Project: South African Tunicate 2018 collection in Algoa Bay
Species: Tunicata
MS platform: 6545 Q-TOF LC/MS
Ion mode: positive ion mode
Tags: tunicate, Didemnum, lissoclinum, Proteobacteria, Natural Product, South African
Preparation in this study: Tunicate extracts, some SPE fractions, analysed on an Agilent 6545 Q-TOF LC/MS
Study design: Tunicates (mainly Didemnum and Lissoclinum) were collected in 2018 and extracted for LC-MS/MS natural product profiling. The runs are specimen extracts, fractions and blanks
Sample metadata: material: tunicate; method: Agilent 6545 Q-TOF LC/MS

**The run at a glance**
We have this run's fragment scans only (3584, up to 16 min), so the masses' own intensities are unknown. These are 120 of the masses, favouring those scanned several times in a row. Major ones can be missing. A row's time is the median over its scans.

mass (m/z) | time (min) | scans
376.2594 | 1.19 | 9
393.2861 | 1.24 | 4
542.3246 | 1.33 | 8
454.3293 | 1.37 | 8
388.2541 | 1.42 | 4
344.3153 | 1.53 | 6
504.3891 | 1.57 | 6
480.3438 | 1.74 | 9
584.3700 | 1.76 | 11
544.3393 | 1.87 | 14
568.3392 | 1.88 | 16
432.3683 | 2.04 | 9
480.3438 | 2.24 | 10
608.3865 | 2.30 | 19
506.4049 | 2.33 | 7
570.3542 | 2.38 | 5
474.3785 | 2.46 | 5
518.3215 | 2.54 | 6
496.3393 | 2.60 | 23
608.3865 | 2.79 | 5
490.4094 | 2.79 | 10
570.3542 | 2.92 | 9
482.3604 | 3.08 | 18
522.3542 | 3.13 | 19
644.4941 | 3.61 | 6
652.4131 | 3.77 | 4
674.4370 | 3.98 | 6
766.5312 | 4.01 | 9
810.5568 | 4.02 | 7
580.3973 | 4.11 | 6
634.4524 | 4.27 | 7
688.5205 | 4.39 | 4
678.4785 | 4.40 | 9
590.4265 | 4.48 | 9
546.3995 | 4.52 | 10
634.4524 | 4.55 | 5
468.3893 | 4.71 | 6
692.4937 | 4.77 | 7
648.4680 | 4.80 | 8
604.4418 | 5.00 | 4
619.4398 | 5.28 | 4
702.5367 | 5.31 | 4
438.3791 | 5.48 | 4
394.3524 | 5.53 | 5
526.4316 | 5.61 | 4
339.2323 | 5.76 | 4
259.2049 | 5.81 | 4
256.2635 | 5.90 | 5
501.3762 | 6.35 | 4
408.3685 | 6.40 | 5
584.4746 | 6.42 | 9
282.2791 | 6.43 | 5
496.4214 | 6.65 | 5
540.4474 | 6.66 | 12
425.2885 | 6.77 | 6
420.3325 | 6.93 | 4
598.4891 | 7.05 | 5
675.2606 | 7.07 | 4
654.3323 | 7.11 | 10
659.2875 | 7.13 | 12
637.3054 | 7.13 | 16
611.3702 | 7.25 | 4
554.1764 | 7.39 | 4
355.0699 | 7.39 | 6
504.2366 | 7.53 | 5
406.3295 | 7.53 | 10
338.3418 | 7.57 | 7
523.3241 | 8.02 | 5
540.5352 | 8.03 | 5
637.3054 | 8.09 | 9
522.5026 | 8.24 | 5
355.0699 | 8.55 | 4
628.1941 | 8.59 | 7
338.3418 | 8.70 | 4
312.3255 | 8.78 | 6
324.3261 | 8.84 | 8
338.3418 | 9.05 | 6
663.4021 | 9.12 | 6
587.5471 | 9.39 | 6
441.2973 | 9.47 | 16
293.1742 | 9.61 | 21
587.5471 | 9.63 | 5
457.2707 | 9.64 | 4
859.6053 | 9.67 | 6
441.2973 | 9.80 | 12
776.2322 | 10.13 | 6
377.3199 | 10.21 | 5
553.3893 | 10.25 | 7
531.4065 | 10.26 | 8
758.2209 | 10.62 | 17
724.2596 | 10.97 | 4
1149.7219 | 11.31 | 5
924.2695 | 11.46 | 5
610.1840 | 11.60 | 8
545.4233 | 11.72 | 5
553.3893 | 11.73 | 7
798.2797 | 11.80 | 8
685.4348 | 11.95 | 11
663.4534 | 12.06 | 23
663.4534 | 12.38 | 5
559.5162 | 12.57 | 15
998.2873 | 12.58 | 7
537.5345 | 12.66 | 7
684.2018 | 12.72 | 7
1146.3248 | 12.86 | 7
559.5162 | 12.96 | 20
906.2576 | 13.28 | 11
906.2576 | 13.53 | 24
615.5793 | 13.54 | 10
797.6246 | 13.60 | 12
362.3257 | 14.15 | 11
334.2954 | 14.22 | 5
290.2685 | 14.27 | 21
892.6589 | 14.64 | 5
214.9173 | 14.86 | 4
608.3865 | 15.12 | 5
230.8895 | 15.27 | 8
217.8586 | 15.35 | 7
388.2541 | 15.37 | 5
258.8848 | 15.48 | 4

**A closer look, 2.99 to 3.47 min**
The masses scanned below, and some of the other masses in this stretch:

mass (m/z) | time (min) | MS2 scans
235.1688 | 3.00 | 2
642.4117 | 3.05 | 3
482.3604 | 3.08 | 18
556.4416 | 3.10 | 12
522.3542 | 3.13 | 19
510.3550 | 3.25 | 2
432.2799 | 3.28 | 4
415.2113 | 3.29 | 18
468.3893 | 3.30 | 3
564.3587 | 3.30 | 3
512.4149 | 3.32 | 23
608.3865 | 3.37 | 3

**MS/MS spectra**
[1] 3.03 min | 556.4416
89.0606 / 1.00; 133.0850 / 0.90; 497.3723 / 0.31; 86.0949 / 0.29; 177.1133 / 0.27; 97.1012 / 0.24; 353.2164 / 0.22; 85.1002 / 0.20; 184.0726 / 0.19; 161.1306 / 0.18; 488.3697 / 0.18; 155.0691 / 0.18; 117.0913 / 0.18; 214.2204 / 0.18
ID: Likely formula C28H58O9 ([M+NH4]+, ion C28H62NO9+). Confidence 0.95.
Ranked candidates for C28H58O9 [M+NH4]+: 0.50 Octaethylene glycol monododecyl ether, CCCCCCCCCCCCOCCOCCOCCOCCOCCOCCOCCOCCO; 0.09 CCCCCCOCCOCCOCCOCCOCCOCCOCCOCCOCCCCCC; 0.41 none of these
Fragment ions: 133.0850: C6H13O3+; 117.0913: C6H13O2+; 97.1012: C7H13+; 89.0606: C4H9O2+; 85.1002: C6H13+

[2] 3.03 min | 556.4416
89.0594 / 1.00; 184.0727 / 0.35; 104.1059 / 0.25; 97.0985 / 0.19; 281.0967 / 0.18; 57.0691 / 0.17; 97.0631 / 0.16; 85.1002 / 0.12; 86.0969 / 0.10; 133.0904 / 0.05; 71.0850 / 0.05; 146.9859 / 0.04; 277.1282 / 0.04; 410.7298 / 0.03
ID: Small ions: 89.0594 C4H9O2+, 86.0969 C5H12N+, 85.1002 C6H13+, 71.0850 C5H11+, 57.0691 C4H9+. Formula: undetermined. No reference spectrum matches.

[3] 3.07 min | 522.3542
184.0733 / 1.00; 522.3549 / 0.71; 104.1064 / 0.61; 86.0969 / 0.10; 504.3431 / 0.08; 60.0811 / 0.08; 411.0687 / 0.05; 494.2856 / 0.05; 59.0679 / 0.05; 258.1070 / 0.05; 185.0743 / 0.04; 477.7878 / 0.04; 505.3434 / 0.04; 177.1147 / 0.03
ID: lysophosphatidylcholine; LPC 18:1; C26H52NO7P; [M+H]+.
Fragment ions: 522.3549: C26H53NO7P+ (precursor); 504.3431: C26H51NO6P+; 184.0733: C5H15NO4P+; 104.1064: C5H14NO+; 86.0969: C5H12N+; 60.0811: C3H10N+

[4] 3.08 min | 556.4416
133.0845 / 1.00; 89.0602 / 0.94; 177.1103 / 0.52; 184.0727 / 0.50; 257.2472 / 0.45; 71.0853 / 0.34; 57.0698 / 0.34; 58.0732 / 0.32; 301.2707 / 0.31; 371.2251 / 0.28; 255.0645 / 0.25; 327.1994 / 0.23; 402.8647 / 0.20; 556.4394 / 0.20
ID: Small ions: 89.0602 C4H9O2+, 71.0853 C5H11+, 57.0698 C4H9+. Formula: undetermined. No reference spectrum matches.

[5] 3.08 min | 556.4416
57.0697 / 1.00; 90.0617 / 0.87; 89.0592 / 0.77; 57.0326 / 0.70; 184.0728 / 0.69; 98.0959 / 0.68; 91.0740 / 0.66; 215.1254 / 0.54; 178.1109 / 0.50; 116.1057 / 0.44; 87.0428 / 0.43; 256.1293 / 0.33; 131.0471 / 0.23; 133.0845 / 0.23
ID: Small ions: 98.0959 C6H12N+, 89.0592 C4H9O2+, 57.0697 C4H9+, 57.0326 C3H5O+. Formula: undetermined. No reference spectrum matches.

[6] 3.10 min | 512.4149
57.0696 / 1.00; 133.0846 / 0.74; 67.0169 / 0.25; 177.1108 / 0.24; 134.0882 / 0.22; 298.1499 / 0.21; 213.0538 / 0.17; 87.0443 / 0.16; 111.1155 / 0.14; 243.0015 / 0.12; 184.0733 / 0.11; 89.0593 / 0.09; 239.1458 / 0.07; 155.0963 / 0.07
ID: Likely formula C26H54O8 ([M+NH4]+, ion C26H58NO8+).

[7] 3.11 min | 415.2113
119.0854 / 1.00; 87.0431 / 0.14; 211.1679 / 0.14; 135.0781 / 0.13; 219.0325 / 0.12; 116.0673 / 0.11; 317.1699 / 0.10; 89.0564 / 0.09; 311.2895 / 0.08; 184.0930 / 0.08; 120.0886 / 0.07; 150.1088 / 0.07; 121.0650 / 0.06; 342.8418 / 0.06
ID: Ion formula probably C24H31O6+. Confidence 0.88.
Ranked candidates for C24H30O6 [M+H]+: 0.14 Austinoneol, C=C1C2(C)CC3=C(C)C4(C=CC(=O)OC4(C)C)CCC3(C)C1(C(=O)OC)C(=O)C2O; 0.03 Dimethyldibenzylidene sorbitol, Cc1ccc(C2OC3COC(c4ccc(C)c(C)c4)OC3C(C(O)CO)O2)cc1C; 0.83 none of these
Fragment ions: 121.0650: C8H9O+; 119.0854: C9H11+; 87.0431: C4H7O2+

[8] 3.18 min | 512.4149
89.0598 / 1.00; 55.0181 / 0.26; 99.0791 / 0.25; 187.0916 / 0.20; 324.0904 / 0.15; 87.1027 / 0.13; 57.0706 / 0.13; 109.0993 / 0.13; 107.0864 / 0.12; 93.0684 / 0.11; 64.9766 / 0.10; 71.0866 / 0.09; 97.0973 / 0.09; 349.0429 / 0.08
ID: Likely formula C26H54O8 ([M+NH4]+, ion C26H58NO8+). Confidence 0.74.
Fragment ions: 107.0864: C8H11+; 89.0598: C4H9O2+; 57.0706: C4H9+; 55.0181: C3H3O+

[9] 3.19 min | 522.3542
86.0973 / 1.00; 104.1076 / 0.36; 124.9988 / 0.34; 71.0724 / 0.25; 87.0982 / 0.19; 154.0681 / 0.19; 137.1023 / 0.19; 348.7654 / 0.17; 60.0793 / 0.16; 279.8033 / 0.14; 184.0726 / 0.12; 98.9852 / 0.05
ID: Composition C26H53NO7P+; not identified further. A better scan would help confirm this. Confidence 0.96.
Fragment ions: 184.0726: C5H15NO4P+; 124.9988: C2H6O4P+; 104.1076: C5H14NO+; 86.0973: C5H12N+

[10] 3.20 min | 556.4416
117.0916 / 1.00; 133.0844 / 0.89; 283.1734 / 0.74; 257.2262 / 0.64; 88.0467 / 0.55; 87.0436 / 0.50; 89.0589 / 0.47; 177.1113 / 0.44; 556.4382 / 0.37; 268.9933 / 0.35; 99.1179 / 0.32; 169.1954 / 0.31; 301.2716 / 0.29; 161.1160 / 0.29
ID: [M+NH4]+ of C28H58O9; probably Octaethylene glycol monododecyl ether, CCCCCCCCCCCCOCCOCCOCCOCCOCCOCCOCCOCCO or a near isomer. Confidence 0.74.
Fragment ions: 556.4382: C28H62NO9+ (precursor); 283.1734: C12H27O7+; 257.2262: C19H29+; 177.1113: C8H17O4+; 169.1954: C12H25+; 117.0916: C6H13O2+; 89.0589: C4H9O2+; 87.0436: C4H7O2+

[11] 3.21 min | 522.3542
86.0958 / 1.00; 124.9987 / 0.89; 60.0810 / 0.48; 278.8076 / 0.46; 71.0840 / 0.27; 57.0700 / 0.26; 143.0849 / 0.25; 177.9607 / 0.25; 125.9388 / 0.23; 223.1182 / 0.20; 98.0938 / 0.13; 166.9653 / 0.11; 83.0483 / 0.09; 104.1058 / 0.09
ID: Ion formula probably C26H53NO7P+.

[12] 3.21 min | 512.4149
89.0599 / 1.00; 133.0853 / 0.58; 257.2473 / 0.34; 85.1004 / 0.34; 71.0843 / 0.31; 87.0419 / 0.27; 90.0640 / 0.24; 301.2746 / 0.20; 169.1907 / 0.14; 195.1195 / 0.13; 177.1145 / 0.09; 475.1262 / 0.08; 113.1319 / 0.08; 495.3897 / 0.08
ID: Tentatively Dodecylheptaglycol, CCCCCCCCCCCCOCCOCCOCCOCCOCCOCCOCCO or a related isomer (C26H54O8, [M+NH4]+). Confidence 0.60. Class: Organooxygen compounds.
Fragment ions: 495.3897: C26H55O8+; 257.2473: C16H33O2+; 133.0853: C6H13O3+; 113.1319: C8H17+; 89.0599: C4H9O2+; 85.1004: C6H13+

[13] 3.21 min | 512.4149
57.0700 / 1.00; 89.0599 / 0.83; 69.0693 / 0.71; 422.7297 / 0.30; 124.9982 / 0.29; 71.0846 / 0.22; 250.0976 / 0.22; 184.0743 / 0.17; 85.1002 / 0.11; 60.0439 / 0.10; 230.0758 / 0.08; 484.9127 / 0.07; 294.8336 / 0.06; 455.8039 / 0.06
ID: Likely formula C26H54O8 ([M+NH4]+, ion C26H58NO8+). Confidence 0.74.
Ranked candidates for C26H54O8 [M+NH4]+: 0.46 Dodecylheptaglycol, CCCCCCCCCCCCOCCOCCOCCOCCOCCOCCOCCO; 0.54 none of these
Fragment ions: 89.0599: C4H9O2+; 85.1002: C6H13+; 71.0846: C5H11+; 69.0693: C5H9+; 57.0700: C4H9+

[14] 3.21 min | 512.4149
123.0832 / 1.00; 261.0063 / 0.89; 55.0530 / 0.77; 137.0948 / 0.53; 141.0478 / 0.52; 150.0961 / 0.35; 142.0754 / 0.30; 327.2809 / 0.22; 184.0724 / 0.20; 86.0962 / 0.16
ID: Ion formula probably C26H58NO8+. A better scan would help confirm this.

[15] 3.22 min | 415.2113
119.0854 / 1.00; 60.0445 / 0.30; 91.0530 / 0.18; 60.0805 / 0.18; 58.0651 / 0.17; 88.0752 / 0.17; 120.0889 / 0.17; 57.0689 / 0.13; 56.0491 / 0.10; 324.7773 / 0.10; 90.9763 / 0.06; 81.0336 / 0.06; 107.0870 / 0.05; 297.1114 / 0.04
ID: Ion formula probably C24H31O6+.

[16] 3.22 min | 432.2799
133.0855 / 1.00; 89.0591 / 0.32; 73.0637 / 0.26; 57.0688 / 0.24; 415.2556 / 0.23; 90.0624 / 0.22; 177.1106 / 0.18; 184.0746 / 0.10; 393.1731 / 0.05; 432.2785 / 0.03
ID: [M+NH4]+ of C18H38O10, probably Nonaethylene glycol, OCCOCCOCCOCCOCCOCCOCCOCCOCCO. Confidence 0.82. Class: Organooxygen compounds.
Ranked candidates for C18H38O10 [M+NH4]+: 0.82 Nonaethylene glycol, OCCOCCOCCOCCOCCOCCOCCOCCOCCO; 0.18 none of these
Fragment ions: 432.2785: C18H42NO10+ (precursor); 415.2556: C18H39O10+; 133.0855: C6H13O3+ from *CCOCCOCCO; 89.0591: C4H9O2+ from *CCOCCO

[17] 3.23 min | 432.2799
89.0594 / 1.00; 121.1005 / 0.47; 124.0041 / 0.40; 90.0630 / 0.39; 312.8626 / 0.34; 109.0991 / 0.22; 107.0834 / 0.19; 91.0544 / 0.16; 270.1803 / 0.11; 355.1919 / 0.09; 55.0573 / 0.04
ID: Composition C18H42NO10+; not identified further. A better scan would help confirm this.

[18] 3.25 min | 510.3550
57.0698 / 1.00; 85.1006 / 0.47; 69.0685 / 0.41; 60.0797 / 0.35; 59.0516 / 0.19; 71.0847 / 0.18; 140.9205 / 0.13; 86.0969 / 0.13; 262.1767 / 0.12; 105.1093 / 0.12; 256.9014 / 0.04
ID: Ion formula probably C25H53NO7P+. Confidence 0.59.
Fragment ions: 86.0969: C5H12N+; 85.1006: C6H13+; 71.0847: C5H11+; 57.0698: C4H9+

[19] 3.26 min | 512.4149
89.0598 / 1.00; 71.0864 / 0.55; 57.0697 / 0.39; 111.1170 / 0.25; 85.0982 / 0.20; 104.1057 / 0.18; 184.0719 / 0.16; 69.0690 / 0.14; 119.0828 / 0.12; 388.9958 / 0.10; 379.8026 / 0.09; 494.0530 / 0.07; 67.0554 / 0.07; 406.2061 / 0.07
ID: Likely formula C26H54O8 ([M+NH4]+, ion C26H58NO8+). A better scan would help confirm this. Confidence 0.75.
Ranked candidates for C26H54O8 [M+NH4]+: 0.31 Dodecylheptaglycol, CCCCCCCCCCCCOCCOCCOCCOCCOCCOCCOCCO; 0.03 CCCCCCCOCCOCCOCCOCCOCCOCCOCCOCCCCC; 0.66 none of these
Fragment ions: 111.1170: C8H15+; 89.0598: C4H9O2+; 71.0864: C5H11+; 69.0690: C5H9+; 57.0697: C4H9+

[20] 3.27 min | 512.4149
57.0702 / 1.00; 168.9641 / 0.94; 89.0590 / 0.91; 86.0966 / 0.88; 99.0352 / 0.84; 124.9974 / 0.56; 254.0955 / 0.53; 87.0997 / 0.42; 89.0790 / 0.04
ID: Ion formula probably C26H58NO8+.

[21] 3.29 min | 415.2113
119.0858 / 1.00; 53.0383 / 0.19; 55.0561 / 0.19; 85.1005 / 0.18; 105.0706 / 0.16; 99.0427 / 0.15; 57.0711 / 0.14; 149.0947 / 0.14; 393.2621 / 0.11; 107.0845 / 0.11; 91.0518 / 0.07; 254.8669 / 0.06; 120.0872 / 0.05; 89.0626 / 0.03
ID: Ion formula probably C24H31O6+. Confidence 0.86.
Fragment ions: 119.0858: C9H11+; 107.0845: C8H11+; 105.0706: C8H9+; 85.1005: C6H13+; 53.0383: C4H5+

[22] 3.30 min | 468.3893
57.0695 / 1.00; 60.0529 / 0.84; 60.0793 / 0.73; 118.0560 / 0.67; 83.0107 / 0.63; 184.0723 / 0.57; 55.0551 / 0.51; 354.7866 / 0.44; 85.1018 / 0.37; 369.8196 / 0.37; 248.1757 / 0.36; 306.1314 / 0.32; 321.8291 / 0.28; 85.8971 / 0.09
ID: Small ions: 85.1018 C6H13+, 57.0695 C4H9+. Formula: undetermined. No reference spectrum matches.

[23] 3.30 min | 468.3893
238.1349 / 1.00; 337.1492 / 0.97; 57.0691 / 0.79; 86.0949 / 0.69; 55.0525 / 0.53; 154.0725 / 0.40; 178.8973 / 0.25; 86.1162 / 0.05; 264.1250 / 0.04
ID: Ion formula probably C24H54NO7+. A better scan would help confirm this. Much of the strong signal is not assigned to this ion.

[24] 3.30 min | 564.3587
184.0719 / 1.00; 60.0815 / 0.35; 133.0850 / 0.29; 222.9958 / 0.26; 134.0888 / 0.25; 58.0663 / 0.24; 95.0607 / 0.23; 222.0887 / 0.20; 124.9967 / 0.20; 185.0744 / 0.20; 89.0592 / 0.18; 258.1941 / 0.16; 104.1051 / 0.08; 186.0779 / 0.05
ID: Small ions: 95.0607 C5H7N2+, 89.0592 C4H9O2+, 60.0815 C3H10N+. Formula: undetermined. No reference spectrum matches.

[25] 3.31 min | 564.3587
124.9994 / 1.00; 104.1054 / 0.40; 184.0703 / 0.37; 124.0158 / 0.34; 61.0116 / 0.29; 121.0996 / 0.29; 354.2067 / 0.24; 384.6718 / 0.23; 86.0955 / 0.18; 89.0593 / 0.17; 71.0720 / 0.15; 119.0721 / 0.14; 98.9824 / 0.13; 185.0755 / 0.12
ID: Small ions: 89.0593 C4H9O2+, 86.0955 C5H12N+. Formula: undetermined. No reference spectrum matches.

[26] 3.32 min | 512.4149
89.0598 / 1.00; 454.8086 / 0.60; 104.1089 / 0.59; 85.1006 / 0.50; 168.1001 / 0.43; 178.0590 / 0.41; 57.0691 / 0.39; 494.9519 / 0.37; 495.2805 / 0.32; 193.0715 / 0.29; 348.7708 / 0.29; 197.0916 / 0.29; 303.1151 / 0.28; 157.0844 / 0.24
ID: Composition C26H58NO8+; not identified further. A better scan would help confirm this. Much of the strong signal is not assigned to this ion.

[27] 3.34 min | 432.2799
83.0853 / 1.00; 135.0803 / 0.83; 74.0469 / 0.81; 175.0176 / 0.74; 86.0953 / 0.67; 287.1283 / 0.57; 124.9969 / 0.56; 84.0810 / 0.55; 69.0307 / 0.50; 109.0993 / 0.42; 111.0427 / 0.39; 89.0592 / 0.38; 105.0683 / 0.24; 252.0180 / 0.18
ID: Ion formula probably C18H42NO10+. A better scan would help confirm this.

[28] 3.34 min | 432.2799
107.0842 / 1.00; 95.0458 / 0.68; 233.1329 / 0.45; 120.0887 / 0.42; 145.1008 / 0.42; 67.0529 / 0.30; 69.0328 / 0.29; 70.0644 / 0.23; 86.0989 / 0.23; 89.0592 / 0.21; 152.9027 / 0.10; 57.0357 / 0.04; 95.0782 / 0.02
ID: Ion formula probably C18H42NO10+. A better scan would help confirm this.

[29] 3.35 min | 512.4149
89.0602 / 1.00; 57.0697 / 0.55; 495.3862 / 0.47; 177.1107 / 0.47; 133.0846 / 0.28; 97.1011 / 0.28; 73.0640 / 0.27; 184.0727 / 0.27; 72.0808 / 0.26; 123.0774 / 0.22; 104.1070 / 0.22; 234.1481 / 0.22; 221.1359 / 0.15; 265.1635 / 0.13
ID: Ion formula probably C26H58NO8+. Confidence 0.57.
Fragment ions: 495.3862: C26H55O8+; 265.1635: C12H25O6+; 234.1481: C14H20NO2+; 97.1011: C7H13+; 89.0602: C4H9O2+; 73.0640: C4H9O+; 57.0697: C4H9+

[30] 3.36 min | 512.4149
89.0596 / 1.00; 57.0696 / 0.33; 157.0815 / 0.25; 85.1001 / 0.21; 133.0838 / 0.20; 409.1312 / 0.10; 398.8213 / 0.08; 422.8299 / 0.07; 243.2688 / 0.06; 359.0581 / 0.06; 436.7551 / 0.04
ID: Likely formula C26H54O8 ([M+NH4]+, ion C26H58NO8+). A better scan would help confirm this. Confidence 0.74.
Ranked candidates for C26H54O8 [M+NH4]+: 0.31 Dodecylheptaglycol, CCCCCCCCCCCCOCCOCCOCCOCCOCCOCCOCCO; 0.08 CCCCCCCOCCOCCOCCOCCOCCOCCOCCOCCCCC; 0.03 CCCCCCOCCOCCOCCOCCOCCOCCOCCOCCCCCC; 0.58 none of these
Fragment ions: 243.2688: C16H35O+; 89.0596: C4H9O2+; 57.0696: C4H9+

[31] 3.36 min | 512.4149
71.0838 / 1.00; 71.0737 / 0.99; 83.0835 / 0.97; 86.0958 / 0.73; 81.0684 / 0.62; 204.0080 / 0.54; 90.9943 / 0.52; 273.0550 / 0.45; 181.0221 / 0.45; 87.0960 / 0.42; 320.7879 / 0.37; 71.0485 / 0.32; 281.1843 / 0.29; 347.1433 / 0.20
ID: Composition C26H58NO8+; not identified further. A better scan would help confirm this.

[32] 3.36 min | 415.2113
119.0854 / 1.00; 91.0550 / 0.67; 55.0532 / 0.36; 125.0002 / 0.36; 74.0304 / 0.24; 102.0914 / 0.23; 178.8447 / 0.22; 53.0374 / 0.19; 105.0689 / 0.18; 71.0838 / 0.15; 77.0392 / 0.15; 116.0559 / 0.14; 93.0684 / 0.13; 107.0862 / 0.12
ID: Ion formula probably C24H31O6+. Confidence 0.71.
Ranked candidates for C24H32O7 [M+H-H2O]+: 0.11 Schizandrin, COc1cc2c(c(OC)c1OC)-c1c(cc(OC)c(OC)c1OC)CC(C)(O)C(C)C2; 0.89 none of these
Fragment ions: 119.0854: C9H11+; 107.0862: C8H11+; 105.0689: C8H9+; 91.0550: C7H7+; 77.0392: C6H5+; 55.0532: C4H7+

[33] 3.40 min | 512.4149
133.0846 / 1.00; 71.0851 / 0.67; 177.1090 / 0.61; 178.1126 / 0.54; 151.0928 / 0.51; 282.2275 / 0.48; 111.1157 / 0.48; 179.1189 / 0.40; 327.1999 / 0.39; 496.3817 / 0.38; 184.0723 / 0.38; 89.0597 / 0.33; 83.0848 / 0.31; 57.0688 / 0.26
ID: Small ions: 89.0597 C4H9O2+, 83.0848 C6H11+, 71.0851 C5H11+. Formula: undetermined. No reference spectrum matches.

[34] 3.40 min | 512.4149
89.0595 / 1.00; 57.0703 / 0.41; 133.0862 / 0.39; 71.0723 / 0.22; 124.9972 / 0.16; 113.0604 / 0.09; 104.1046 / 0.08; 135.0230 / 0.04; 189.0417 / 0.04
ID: Composition C26H58NO8+; not identified further. Confidence 1.00. Class: Organooxygen compounds.
Fragment ions: 133.0862: C6H13O3+; 113.0604: C6H9O2+; 89.0595: C4H9O2+; 57.0703: C4H9+

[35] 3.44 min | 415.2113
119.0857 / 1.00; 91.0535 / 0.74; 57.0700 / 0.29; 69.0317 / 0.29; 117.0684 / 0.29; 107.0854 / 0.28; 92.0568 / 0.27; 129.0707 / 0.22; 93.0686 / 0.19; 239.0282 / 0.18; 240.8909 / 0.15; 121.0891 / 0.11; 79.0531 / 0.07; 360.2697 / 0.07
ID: Composition C24H31O6+; not identified further. Confidence 0.93.
Fragment ions: 129.0707: C10H9+; 119.0857: C9H11+; 107.0854: C8H11+; 91.0535: C7H7+; 57.0700: C4H9+

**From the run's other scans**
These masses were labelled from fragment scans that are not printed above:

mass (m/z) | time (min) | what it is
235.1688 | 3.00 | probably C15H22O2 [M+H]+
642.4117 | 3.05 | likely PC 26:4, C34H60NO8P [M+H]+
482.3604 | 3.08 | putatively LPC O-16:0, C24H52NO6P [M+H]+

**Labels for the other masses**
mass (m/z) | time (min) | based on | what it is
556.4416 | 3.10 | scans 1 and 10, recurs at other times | likely Octaethylene glycol monododecyl ether or an isomer, C28H58O9 [M+NH4]+, usually a lab contaminant (perhaps background, or a peak's tail)
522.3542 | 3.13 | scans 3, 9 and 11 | LPC 18:1, C26H52NO7P [M+H]+
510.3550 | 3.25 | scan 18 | tentatively C25H53NO7P+
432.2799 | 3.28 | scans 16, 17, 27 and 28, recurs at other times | likely Nonaethylene glycol, C18H38O10 [M+NH4]+, usually a lab contaminant (perhaps background, or a peak's tail)
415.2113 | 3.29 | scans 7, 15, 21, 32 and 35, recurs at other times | tentatively C24H31O6+ (perhaps background, or a peak's tail)
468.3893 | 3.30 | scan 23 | tentatively C24H54NO7+ (the spectrum may be mixed)
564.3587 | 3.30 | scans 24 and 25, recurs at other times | unlabelled (perhaps background, or a peak's tail)
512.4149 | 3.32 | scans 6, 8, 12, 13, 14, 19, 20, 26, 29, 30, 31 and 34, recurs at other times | tentatively Dodecylheptaglycol or an isomer, C26H54O8 [M+NH4]+, usually a lab contaminant (perhaps background, or a peak's tail)
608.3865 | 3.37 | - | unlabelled